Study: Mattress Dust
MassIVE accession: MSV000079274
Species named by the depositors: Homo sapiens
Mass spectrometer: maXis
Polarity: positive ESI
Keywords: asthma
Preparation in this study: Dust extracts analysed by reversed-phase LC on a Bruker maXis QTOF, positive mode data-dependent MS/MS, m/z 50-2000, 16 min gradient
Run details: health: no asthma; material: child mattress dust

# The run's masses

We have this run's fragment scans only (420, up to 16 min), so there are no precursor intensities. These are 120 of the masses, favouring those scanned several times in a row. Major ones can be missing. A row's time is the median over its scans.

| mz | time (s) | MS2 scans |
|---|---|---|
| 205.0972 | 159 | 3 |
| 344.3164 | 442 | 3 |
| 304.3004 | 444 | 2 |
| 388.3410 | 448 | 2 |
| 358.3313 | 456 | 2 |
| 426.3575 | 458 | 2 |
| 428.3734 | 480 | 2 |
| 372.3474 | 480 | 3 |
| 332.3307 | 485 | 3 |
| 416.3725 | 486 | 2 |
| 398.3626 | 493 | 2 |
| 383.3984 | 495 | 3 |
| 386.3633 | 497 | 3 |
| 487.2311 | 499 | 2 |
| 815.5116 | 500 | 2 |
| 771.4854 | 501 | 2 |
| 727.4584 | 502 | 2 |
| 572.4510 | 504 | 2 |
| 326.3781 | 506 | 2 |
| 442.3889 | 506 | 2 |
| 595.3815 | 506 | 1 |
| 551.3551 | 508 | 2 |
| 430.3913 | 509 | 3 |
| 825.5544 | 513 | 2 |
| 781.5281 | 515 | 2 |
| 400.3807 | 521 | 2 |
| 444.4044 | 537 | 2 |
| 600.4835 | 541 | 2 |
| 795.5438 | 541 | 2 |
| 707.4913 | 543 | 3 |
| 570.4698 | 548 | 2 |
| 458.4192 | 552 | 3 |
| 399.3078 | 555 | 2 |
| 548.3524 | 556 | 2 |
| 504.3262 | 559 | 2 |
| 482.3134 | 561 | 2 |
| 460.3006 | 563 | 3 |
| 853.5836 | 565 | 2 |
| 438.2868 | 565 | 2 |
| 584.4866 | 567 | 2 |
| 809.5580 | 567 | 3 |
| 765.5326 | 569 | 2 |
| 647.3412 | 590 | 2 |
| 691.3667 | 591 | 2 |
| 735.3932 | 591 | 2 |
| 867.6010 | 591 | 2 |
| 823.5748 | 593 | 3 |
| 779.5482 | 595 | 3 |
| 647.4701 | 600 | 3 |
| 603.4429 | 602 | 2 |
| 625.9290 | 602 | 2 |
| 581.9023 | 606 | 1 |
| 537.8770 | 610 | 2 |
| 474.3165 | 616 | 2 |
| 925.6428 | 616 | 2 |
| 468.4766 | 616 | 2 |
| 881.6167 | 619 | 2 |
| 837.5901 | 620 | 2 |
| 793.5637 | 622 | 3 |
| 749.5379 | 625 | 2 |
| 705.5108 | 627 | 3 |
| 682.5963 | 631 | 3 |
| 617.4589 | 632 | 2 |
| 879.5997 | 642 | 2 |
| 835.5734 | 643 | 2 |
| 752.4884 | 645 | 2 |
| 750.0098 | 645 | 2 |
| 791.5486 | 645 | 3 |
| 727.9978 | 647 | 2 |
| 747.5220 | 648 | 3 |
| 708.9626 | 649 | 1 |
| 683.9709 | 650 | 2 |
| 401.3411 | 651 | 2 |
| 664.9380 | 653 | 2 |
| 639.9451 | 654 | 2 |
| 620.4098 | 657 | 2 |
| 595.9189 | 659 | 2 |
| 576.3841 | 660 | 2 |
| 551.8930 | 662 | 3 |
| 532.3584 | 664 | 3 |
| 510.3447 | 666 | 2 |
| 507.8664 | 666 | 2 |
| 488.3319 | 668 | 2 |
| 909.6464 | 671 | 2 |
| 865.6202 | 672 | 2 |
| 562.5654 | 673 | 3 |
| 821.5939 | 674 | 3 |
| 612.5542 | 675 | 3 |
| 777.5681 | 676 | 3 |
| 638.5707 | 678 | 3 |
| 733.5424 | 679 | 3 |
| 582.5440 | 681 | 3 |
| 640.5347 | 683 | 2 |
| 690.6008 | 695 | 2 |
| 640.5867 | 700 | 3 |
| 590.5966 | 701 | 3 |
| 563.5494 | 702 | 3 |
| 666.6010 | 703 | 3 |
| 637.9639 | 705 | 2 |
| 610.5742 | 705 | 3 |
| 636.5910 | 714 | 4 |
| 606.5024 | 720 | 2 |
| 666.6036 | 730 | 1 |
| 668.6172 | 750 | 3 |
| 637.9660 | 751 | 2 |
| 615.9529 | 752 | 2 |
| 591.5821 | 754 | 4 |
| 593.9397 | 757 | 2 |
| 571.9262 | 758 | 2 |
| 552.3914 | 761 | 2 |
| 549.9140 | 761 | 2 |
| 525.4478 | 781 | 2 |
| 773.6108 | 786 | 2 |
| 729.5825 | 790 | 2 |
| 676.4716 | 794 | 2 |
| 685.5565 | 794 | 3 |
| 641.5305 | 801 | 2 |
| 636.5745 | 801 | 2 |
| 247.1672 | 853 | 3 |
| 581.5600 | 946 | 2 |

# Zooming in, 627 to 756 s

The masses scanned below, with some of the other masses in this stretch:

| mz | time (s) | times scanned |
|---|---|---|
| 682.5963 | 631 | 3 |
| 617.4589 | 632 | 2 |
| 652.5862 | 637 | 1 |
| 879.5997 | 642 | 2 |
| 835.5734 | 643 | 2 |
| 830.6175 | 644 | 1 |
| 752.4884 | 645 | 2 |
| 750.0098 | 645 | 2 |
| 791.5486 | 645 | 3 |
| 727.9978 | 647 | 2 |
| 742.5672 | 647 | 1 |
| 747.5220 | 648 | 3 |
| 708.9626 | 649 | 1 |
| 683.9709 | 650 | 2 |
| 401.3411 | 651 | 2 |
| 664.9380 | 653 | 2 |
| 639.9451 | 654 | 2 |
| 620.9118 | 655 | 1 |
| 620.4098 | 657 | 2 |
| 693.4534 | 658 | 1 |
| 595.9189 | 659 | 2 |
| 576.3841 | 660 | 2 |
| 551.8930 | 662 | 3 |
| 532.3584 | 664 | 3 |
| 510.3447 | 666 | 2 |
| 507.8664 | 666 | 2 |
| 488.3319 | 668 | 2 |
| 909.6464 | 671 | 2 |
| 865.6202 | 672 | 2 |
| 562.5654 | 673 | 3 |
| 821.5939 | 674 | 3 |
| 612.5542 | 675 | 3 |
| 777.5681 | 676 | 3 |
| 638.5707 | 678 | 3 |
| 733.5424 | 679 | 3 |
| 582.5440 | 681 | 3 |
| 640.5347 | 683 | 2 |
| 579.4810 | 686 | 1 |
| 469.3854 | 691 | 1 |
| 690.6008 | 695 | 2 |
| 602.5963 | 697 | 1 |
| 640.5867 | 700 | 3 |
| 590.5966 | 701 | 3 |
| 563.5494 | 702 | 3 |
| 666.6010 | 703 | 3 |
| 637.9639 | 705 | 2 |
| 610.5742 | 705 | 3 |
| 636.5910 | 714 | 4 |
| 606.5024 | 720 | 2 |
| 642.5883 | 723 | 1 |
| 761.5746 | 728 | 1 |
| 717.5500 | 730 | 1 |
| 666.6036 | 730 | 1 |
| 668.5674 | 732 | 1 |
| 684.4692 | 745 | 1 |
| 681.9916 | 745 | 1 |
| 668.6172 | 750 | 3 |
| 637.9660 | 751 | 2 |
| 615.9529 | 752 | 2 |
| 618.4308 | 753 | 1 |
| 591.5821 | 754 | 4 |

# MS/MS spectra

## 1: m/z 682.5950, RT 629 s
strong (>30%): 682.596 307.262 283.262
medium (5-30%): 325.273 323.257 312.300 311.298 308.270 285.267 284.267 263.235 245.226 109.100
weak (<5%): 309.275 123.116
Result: Tentative composition C41H80NO6+.
Peak formulas, by exact mass: 109.100 C8H13+ | 123.116 C9H15+ | 245.226 C18H29+ | 263.235 C18H31O+ | 283.262 C18H35O2+ | 307.262 C20H35O2+ | 311.298 C20H39O2+ | 323.257 C20H35O3+ | 325.273 C20H37O3+ | 682.596 precursor

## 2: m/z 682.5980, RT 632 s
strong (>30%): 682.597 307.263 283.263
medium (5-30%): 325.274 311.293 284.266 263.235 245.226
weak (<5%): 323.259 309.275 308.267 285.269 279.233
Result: Tentative composition C41H80NO6+.
Peak formulas, by exact mass: 245.226 C18H29+ | 263.235 C18H31O+ | 279.233 C18H31O2+ | 283.263 C18H35O2+ | 307.263 C20H35O2+ | 311.293 C20H39O2+ | 325.274 C20H37O3+ | 682.597 precursor

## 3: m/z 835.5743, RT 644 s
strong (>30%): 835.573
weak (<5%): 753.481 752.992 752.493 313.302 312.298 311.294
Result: Tentative composition C42H84NaO14+. This scan alone may not settle the call.

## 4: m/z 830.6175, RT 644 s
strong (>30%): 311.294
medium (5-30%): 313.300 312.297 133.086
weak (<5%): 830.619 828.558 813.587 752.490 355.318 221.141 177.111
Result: [M+NH4]+ of C42H84O14; probably CCCCCCCCCCCCCCCCCC(=O)OCCOCCOCCOCCOCCOCCOCCOCCOCCOCCOCCOCCO or a near isomer.
Peak formulas, by exact mass: 133.086 C6H13O3+ | 177.111 C8H17O4+ | 311.294 C20H39O2+ | 830.619 precursor

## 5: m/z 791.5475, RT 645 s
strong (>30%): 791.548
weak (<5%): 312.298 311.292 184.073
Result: Tentatively CCCCCCCCCCCCCCCCCC(=O)OCCOCCOCCOCCOCCOCCOCCOCCOCCOCCOCCO or a related isomer (C40H80O13, [M+Na]+). This ion alone may not settle the call.
Peak formulas, by exact mass: 311.292 C20H39O2+ | 791.548 precursor

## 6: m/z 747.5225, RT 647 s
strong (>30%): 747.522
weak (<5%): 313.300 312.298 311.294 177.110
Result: Ion C38H76NaO12+, likely [M+Na]+ of C38H76O12; structure open.

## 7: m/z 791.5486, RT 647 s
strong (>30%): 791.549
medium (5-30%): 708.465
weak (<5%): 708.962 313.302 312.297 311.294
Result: Tentative composition C40H80NaO13+. This ion alone may not settle the call.

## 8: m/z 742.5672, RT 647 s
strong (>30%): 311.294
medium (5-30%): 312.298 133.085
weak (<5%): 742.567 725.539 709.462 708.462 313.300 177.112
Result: Appears at about the same time as scan 6, and together they fit one molecule, C38H76O12, as [M+Na]+ there and [M+NH4]+ here. Tentatively CCCCCCCCCCCCCCCCCC(=O)OCCOCCOCCOCCOCCOCCOCCOCCOCCOCCO or a related isomer (C38H76O12, [M+NH4]+). Likely class: Fatty Acyls.
Peak formulas, by exact mass: 133.085 C6H13O3+ | 177.112 C8H17O4+ | 311.294 C20H39O2+ | 742.567 precursor

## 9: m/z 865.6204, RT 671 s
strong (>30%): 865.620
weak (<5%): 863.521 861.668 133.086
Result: Tentative composition C44H90NaO14+. This ion alone may not settle the call.

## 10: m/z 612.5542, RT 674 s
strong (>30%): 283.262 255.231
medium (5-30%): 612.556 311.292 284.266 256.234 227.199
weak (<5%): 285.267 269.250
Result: Formula: undetermined. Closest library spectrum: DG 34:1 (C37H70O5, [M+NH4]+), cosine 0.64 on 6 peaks; too weak to name it.

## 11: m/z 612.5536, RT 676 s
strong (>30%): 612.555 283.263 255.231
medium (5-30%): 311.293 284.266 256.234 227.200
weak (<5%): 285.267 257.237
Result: Formula: undetermined. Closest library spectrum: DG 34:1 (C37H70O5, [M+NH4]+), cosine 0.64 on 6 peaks; too weak to name it.

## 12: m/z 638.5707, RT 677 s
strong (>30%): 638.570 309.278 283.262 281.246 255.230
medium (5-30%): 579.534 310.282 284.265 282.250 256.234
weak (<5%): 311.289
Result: Ion C39H76NO5+, likely [M]+ of C39H76NO5; structure open.
Chance of each structure for C39H76NO5 [M]+: CCCCCCCCC=CCCCCCCCC(=O)OCC[N+](C)(CCO)CCOC(=O)CCCCCCCCCCCCC (in silico) (0.15) | other (0.85)
Peak formulas, by exact mass: 255.230 C16H31O2+ | 281.246 C18H33O2+ | 283.262 C18H35O2+ | 309.278 C20H37O2+ | 579.534 C37H71O4+ (loss of C2H5NO) | 638.570 precursor

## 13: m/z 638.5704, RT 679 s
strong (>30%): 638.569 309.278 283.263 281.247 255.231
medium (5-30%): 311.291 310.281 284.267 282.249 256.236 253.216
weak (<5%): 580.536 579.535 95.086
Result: Ion C39H76NO5+, likely [M]+ of C39H76NO5; structure open.
Chance of each structure for C39H76NO5 [M]+: CCCCCCCCC=CCCCCCCCC(=O)OCC[N+](C)(CCO)CCOC(=O)CCCCCCCCCCCCC (in silico) (0.15) | other (0.85)
Peak formulas, by exact mass: 253.216 C16H29O2+ | 255.231 C16H31O2+ | 281.247 C18H33O2+ | 283.263 C18H35O2+ | 309.278 C20H37O2+ | 311.291 C20H39O2+ | 638.569 precursor

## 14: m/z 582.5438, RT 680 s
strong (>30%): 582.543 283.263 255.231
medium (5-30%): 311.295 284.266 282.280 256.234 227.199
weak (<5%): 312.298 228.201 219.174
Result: Tentative composition C36H72NO4+. Likely class: Fatty Acyls.
Peak formulas, by exact mass: 219.174 C15H23O+ | 227.199 C14H27O2+ | 255.231 C16H31O2+ | 282.280 C18H36NO+ | 283.263 C18H35O2+ | 311.295 C20H39O2+ | 582.543 precursor

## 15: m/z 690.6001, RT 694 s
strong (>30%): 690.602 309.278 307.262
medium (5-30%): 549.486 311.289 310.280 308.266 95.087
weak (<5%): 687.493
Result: Ion C43H80NO5+, likely [M]+ of C43H80NO5; structure open.
Chance of each structure for C43H80NO5 [M]+: CCCCCC=CCC=CCCCCCCCC(=O)OCC[N+](C)(CCO)CCOC(=O)CCCCCCCC=CCCCCCCCC (0.34) | other (0.66)
Peak formulas, by exact mass: 95.087 C7H11+ | 307.262 C20H35O2+ | 309.278 C20H37O2+ | 549.486 C35H65O4+ (loss of C8H15NO) | 690.602 precursor

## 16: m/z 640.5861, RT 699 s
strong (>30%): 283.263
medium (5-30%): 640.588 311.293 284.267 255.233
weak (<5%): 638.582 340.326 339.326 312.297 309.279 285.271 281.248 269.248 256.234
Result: Tentative composition C39H78NO5+.
Peak formulas, by exact mass: 255.233 C16H31O2+ | 269.248 C17H33O2+ | 281.248 C18H33O2+ | 283.263 C18H35O2+ | 311.293 C20H39O2+

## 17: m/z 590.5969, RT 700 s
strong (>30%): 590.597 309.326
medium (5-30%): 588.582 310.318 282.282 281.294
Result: Formula candidates: C38H76N3O+ 0.66. If right, neutral C38H75N3O, [M+H]+. If C38H76N3O+: assigned product ions: 310.318 C19H40N3+, 309.326 C20H41N2+, 282.282 C18H36NO+, 281.294 C18H37N2+. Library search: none.

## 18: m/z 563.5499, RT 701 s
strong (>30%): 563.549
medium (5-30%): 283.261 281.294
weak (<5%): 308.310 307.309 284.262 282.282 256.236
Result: Tentatively CCCCCCCCCCCCCCCC(=O)OCCN1CCN=C1CCCCCCCCCCCCCCC or a related isomer (C36H70N2O2, [M+H]+).
Peak formulas, by exact mass: 281.294 C18H37N2+ | 282.282 C18H36NO+ | 283.261 C18H35O2+ | 307.309 C20H39N2+ | 563.549 precursor

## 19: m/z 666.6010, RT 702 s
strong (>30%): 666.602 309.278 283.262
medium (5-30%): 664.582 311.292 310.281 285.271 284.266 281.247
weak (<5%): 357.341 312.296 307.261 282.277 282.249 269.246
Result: Ion C41H80NO5+, likely [M]+ of C41H80NO5; structure open.
Chance of each structure for C41H80NO5 [M]+: CCCCCCCCC=CCCCCCCCC(=O)OCC[N+](C)(CCO)CCOC(=O)CCCCCCCCCCCCCCC (in silico) (0.20) | other (0.80)
Peak formulas, by exact mass: 281.247 C18H33O2+ | 283.262 C18H35O2+ | 307.261 C20H35O2+ | 309.278 C20H37O2+ | 311.292 C20H39O2+ | 666.602 precursor

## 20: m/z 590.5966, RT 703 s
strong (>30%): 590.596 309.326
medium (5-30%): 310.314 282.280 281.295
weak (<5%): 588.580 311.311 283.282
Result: Formula candidates: C38H76N3O+ 0.63. If right, neutral C38H75N3O, [M+H]+. If C38H76N3O+: peaks explained: 310.314 C20H40NO+, 309.326 C20H41N2+, 282.280 C18H36NO+, 281.295 C18H37N2+. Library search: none.

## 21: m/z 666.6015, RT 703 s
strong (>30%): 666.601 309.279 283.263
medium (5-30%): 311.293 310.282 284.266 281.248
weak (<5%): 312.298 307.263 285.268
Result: Ion C41H80NO5+, likely [M]+ of C41H80NO5; structure open.
Chance of each structure for C41H80NO5 [M]+: CCCCCCCCC=CCCCCCCCC(=O)OCC[N+](C)(CCO)CCOC(=O)CCCCCCCCCCCCCCC (in silico) (0.20) | other (0.80)
Peak formulas, by exact mass: 281.248 C18H33O2+ | 283.263 C18H35O2+ | 309.279 C20H37O2+ | 311.293 C20H39O2+ | 666.601 precursor

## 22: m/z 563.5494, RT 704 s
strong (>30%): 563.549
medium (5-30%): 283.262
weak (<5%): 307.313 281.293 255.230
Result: Tentative composition C36H71N2O2+.
Chance of each structure for C36H70N2O2 [M+H]+: CCCCCCCCCCCCCCCC(=O)OCCN1CCN=C1CCCCCCCCCCCCCCC (0.14) | N-octadecanoyliminooctadecanamide, CCCCCCCCCCCCCCCCCC(=O)N=NC(=O)CCCCCCCCCCCCCCCCC (0.03) | CCCCCCCCCCCCCCCC(=O)OC(CC)(CCCCCCCCCCCCCC)C1=NCCN1 (0.03) | other (0.80)
Peak formulas, by exact mass: 255.230 C16H31O2+ | 281.293 C18H37N2+ | 283.262 C18H35O2+ | 307.313 C20H39N2+ | 563.549 precursor

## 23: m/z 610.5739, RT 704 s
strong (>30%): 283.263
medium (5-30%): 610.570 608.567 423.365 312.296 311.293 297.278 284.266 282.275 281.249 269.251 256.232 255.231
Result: Tentative composition C38H76NO4+.
Chance of each structure for C38H76NO4 [M]+: bis(2-hexadecanoyloxyethyl)-dimethylazanium, CCCCCCCCCCCCCCCC(=O)OCC[N+](C)(C)CCOC(=O)CCCCCCCCCCCCCCC (0.36) | other (0.64)
Peak formulas, by exact mass: 255.231 C16H31O2+ | 281.249 C18H33O2+ | 283.263 C18H35O2+ | 297.278 C19H37O2+ | 311.293 C20H39O2+

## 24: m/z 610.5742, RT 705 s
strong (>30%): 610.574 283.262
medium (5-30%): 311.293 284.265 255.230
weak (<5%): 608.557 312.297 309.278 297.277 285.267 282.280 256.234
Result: Tentative composition C38H76NO4+.
Chance of each structure for C38H76NO4 [M]+: bis(2-hexadecanoyloxyethyl)-dimethylazanium, CCCCCCCCCCCCCCCC(=O)OCC[N+](C)(C)CCOC(=O)CCCCCCCCCCCCCCC (0.36) | other (0.64)
Peak formulas, by exact mass: 255.230 C16H31O2+ | 283.262 C18H35O2+ | 311.293 C20H39O2+ | 610.574 precursor

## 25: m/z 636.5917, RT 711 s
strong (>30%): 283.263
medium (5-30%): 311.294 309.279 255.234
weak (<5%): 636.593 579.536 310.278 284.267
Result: Ion C40H78NO4+, likely [M]+ of C40H78NO4; structure open. Likely class: Fatty Acyls.
Chance of each structure for C40H78NO4 [M]+: CCCCCCCCC=CCCCCCCCC(=O)OCC[N+](C)(C)CCOC(=O)CCCCCCCCCCCCCCC (in silico) (0.21) | other (0.79)
Peak formulas, by exact mass: 255.234 C16H31O2+ | 283.263 C18H35O2+ | 309.279 C20H37O2+ | 311.294 C20H39O2+ | 636.593 precursor

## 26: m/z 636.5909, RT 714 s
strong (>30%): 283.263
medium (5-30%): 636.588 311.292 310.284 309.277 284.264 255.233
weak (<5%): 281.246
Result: Ion C40H78NO4+, likely [M]+ of C40H78NO4; structure open.
Chance of each structure for C40H78NO4 [M]+: CCCCCCCCC=CCCCCCCCC(=O)OCC[N+](C)(C)CCOC(=O)CCCCCCCCCCCCCCC (in silico) (0.21) | other (0.79)
Peak formulas, by exact mass: 255.233 C16H31O2+ | 283.263 C18H35O2+ | 309.277 C20H37O2+ | 311.292 C20H39O2+ | 636.588 precursor

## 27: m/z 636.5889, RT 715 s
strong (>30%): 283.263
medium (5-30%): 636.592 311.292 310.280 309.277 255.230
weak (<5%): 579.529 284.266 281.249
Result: Ion C40H78NO4+, likely [M]+ of C40H78NO4; structure open. Likely class: Fatty Acyls.
Chance of each structure for C40H78NO4 [M]+: CCCCCCCCC=CCCCCCCCC(=O)OCC[N+](C)(C)CCOC(=O)CCCCCCCCCCCCCCC (in silico) (0.21) | other (0.79)
Peak formulas, by exact mass: 255.230 C16H31O2+ | 281.249 C18H33O2+ | 283.263 C18H35O2+ | 309.277 C20H37O2+ | 311.292 C20H39O2+ | 579.529 C37H71O4+ (loss of C3H7N) | 636.592 precursor

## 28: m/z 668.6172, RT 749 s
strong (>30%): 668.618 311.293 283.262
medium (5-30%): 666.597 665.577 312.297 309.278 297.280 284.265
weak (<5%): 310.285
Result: Tentative composition C41H82NO5+.
Peak formulas, by exact mass: 283.262 C18H35O2+ | 297.280 C19H37O2+ | 309.278 C20H37O2+ | 311.293 C20H39O2+ | 668.618 precursor

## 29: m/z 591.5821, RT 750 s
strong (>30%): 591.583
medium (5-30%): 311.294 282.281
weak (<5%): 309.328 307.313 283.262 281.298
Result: Tentative composition C38H75N2O2+.
Peak formulas, by exact mass: 281.298 C18H37N2+ | 282.281 C18H36NO+ | 283.262 C18H35O2+ | 307.313 C20H39N2+ | 309.328 C20H41N2+ | 311.294 C20H39O2+ | 591.583 precursor

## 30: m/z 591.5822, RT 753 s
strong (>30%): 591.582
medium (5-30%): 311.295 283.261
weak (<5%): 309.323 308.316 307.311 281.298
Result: Tentative composition C38H75N2O2+.
Peak formulas, by exact mass: 281.298 C18H37N2+ | 283.261 C18H35O2+ | 307.311 C20H39N2+ | 309.323 C20H41N2+ | 311.295 C20H39O2+ | 591.582 precursor

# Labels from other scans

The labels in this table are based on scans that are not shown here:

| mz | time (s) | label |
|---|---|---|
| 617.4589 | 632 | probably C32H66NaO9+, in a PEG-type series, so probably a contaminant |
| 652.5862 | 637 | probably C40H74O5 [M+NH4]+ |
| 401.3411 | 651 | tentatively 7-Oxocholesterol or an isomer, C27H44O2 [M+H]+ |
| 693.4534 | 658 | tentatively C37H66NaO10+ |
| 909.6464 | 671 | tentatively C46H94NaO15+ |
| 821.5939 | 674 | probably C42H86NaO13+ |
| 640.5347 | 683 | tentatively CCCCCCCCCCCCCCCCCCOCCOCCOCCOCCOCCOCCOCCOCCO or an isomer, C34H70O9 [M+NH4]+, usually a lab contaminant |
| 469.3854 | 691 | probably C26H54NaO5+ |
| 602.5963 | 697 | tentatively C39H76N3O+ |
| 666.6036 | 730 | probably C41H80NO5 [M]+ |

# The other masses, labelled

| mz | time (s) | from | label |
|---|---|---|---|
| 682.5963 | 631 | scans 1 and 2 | tentatively C41H80NO6+ |
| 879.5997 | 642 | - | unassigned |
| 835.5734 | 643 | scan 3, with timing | probably [M+Na]+ of the molecule that gives 830.6175 (C42H84O14), usually a lab contaminant |
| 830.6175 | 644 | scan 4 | likely CCCCCCCCCCCCCCCCCC(=O)OCCOCCOCCOCCOCCOCCOCCOCCOCCOCCOCCOCCO or an isomer, C42H84O14 [M+NH4]+, usually a lab contaminant |
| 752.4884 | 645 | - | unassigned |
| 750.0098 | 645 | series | probably a PEG-type polymer or detergent, one of a series with steps of C2H4O |
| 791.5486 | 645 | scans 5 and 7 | tentatively CCCCCCCCCCCCCCCCCC(=O)OCCOCCOCCOCCOCCOCCOCCOCCOCCOCCOCCO or an isomer, C40H80O13 [M+Na]+, usually a lab contaminant |
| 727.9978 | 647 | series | probably a PEG-type polymer or detergent, one of a series with steps of C2H4O |
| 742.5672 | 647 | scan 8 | tentatively CCCCCCCCCCCCCCCCCC(=O)OCCOCCOCCOCCOCCOCCOCCOCCOCCOCCO or an isomer, C38H76O12 [M+NH4]+, usually a lab contaminant |
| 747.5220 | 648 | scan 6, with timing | probably [M+Na]+ of the molecule that gives 742.5672 (C38H76O12), usually a lab contaminant |
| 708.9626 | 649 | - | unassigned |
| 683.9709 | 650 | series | probably a PEG-type polymer or detergent, one of a series with steps of C2H4O |
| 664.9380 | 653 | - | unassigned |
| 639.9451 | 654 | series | probably a PEG-type polymer or detergent, one of a series with steps of C2H4O |
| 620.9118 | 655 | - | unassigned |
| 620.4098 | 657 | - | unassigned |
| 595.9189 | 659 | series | probably a PEG-type polymer or detergent, one of a series with steps of C2H4O |
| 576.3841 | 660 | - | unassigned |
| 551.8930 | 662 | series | probably a PEG-type polymer or detergent, one of a series with steps of C2H4O |
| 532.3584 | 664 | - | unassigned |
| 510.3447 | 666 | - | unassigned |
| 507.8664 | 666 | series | probably a PEG-type polymer or detergent, one of a series with steps of C2H4O |
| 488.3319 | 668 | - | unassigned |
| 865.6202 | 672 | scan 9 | tentatively C44H90NaO14+ |
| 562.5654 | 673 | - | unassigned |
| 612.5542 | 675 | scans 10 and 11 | unassigned |
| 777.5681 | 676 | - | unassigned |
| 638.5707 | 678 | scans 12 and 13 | probably C39H76NO5 [M]+ |
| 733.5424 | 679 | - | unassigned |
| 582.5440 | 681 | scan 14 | tentatively C36H72NO4+ |
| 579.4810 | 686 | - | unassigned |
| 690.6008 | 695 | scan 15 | probably C43H80NO5 [M]+ |
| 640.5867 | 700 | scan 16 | tentatively C39H78NO5+ |
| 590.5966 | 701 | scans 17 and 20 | unassigned |
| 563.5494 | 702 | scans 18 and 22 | tentatively CCCCCCCCCCCCCCCC(=O)OCCN1CCN=C1CCCCCCCCCCCCCCC or an isomer, C36H70N2O2 [M+H]+ |
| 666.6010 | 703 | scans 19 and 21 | probably C41H80NO5 [M]+ |
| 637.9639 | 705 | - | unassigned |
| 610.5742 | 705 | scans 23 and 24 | tentatively C38H76NO4+ |
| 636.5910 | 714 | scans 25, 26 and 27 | probably C40H78NO4 [M]+ |
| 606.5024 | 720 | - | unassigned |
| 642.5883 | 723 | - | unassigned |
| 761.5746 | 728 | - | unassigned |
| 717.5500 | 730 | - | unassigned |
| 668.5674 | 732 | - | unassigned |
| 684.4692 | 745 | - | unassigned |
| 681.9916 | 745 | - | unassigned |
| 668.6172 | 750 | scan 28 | tentatively C41H82NO5+ |
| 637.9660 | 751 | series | probably a PEG-type polymer or detergent, one of a series with steps of C2H4O |
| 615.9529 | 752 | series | probably a PEG-type polymer or detergent, one of a series with steps of C2H4O |
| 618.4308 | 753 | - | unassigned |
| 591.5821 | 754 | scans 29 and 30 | tentatively C38H75N2O2+ |

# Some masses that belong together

- At 644 s, 2 masses probably come from one molecule, likely CCCCCCCCCCCCCCCCCC(=O)OCCOCCOCCOCCOCCOCCOCCOCCOCCOCCOCCOCCO or an isomer (C42H84O14), usually a lab contaminant: 830.6175 [M+NH4]+ and 835.5734 [M+Na]+.
- At 647 s, 2 masses probably come from one molecule, tentatively CCCCCCCCCCCCCCCCCC(=O)OCCOCCOCCOCCOCCOCCOCCOCCOCCOCCO or an isomer (C38H76O12), usually a lab contaminant: 742.5672 [M+NH4]+ and 747.5220 [M+Na]+.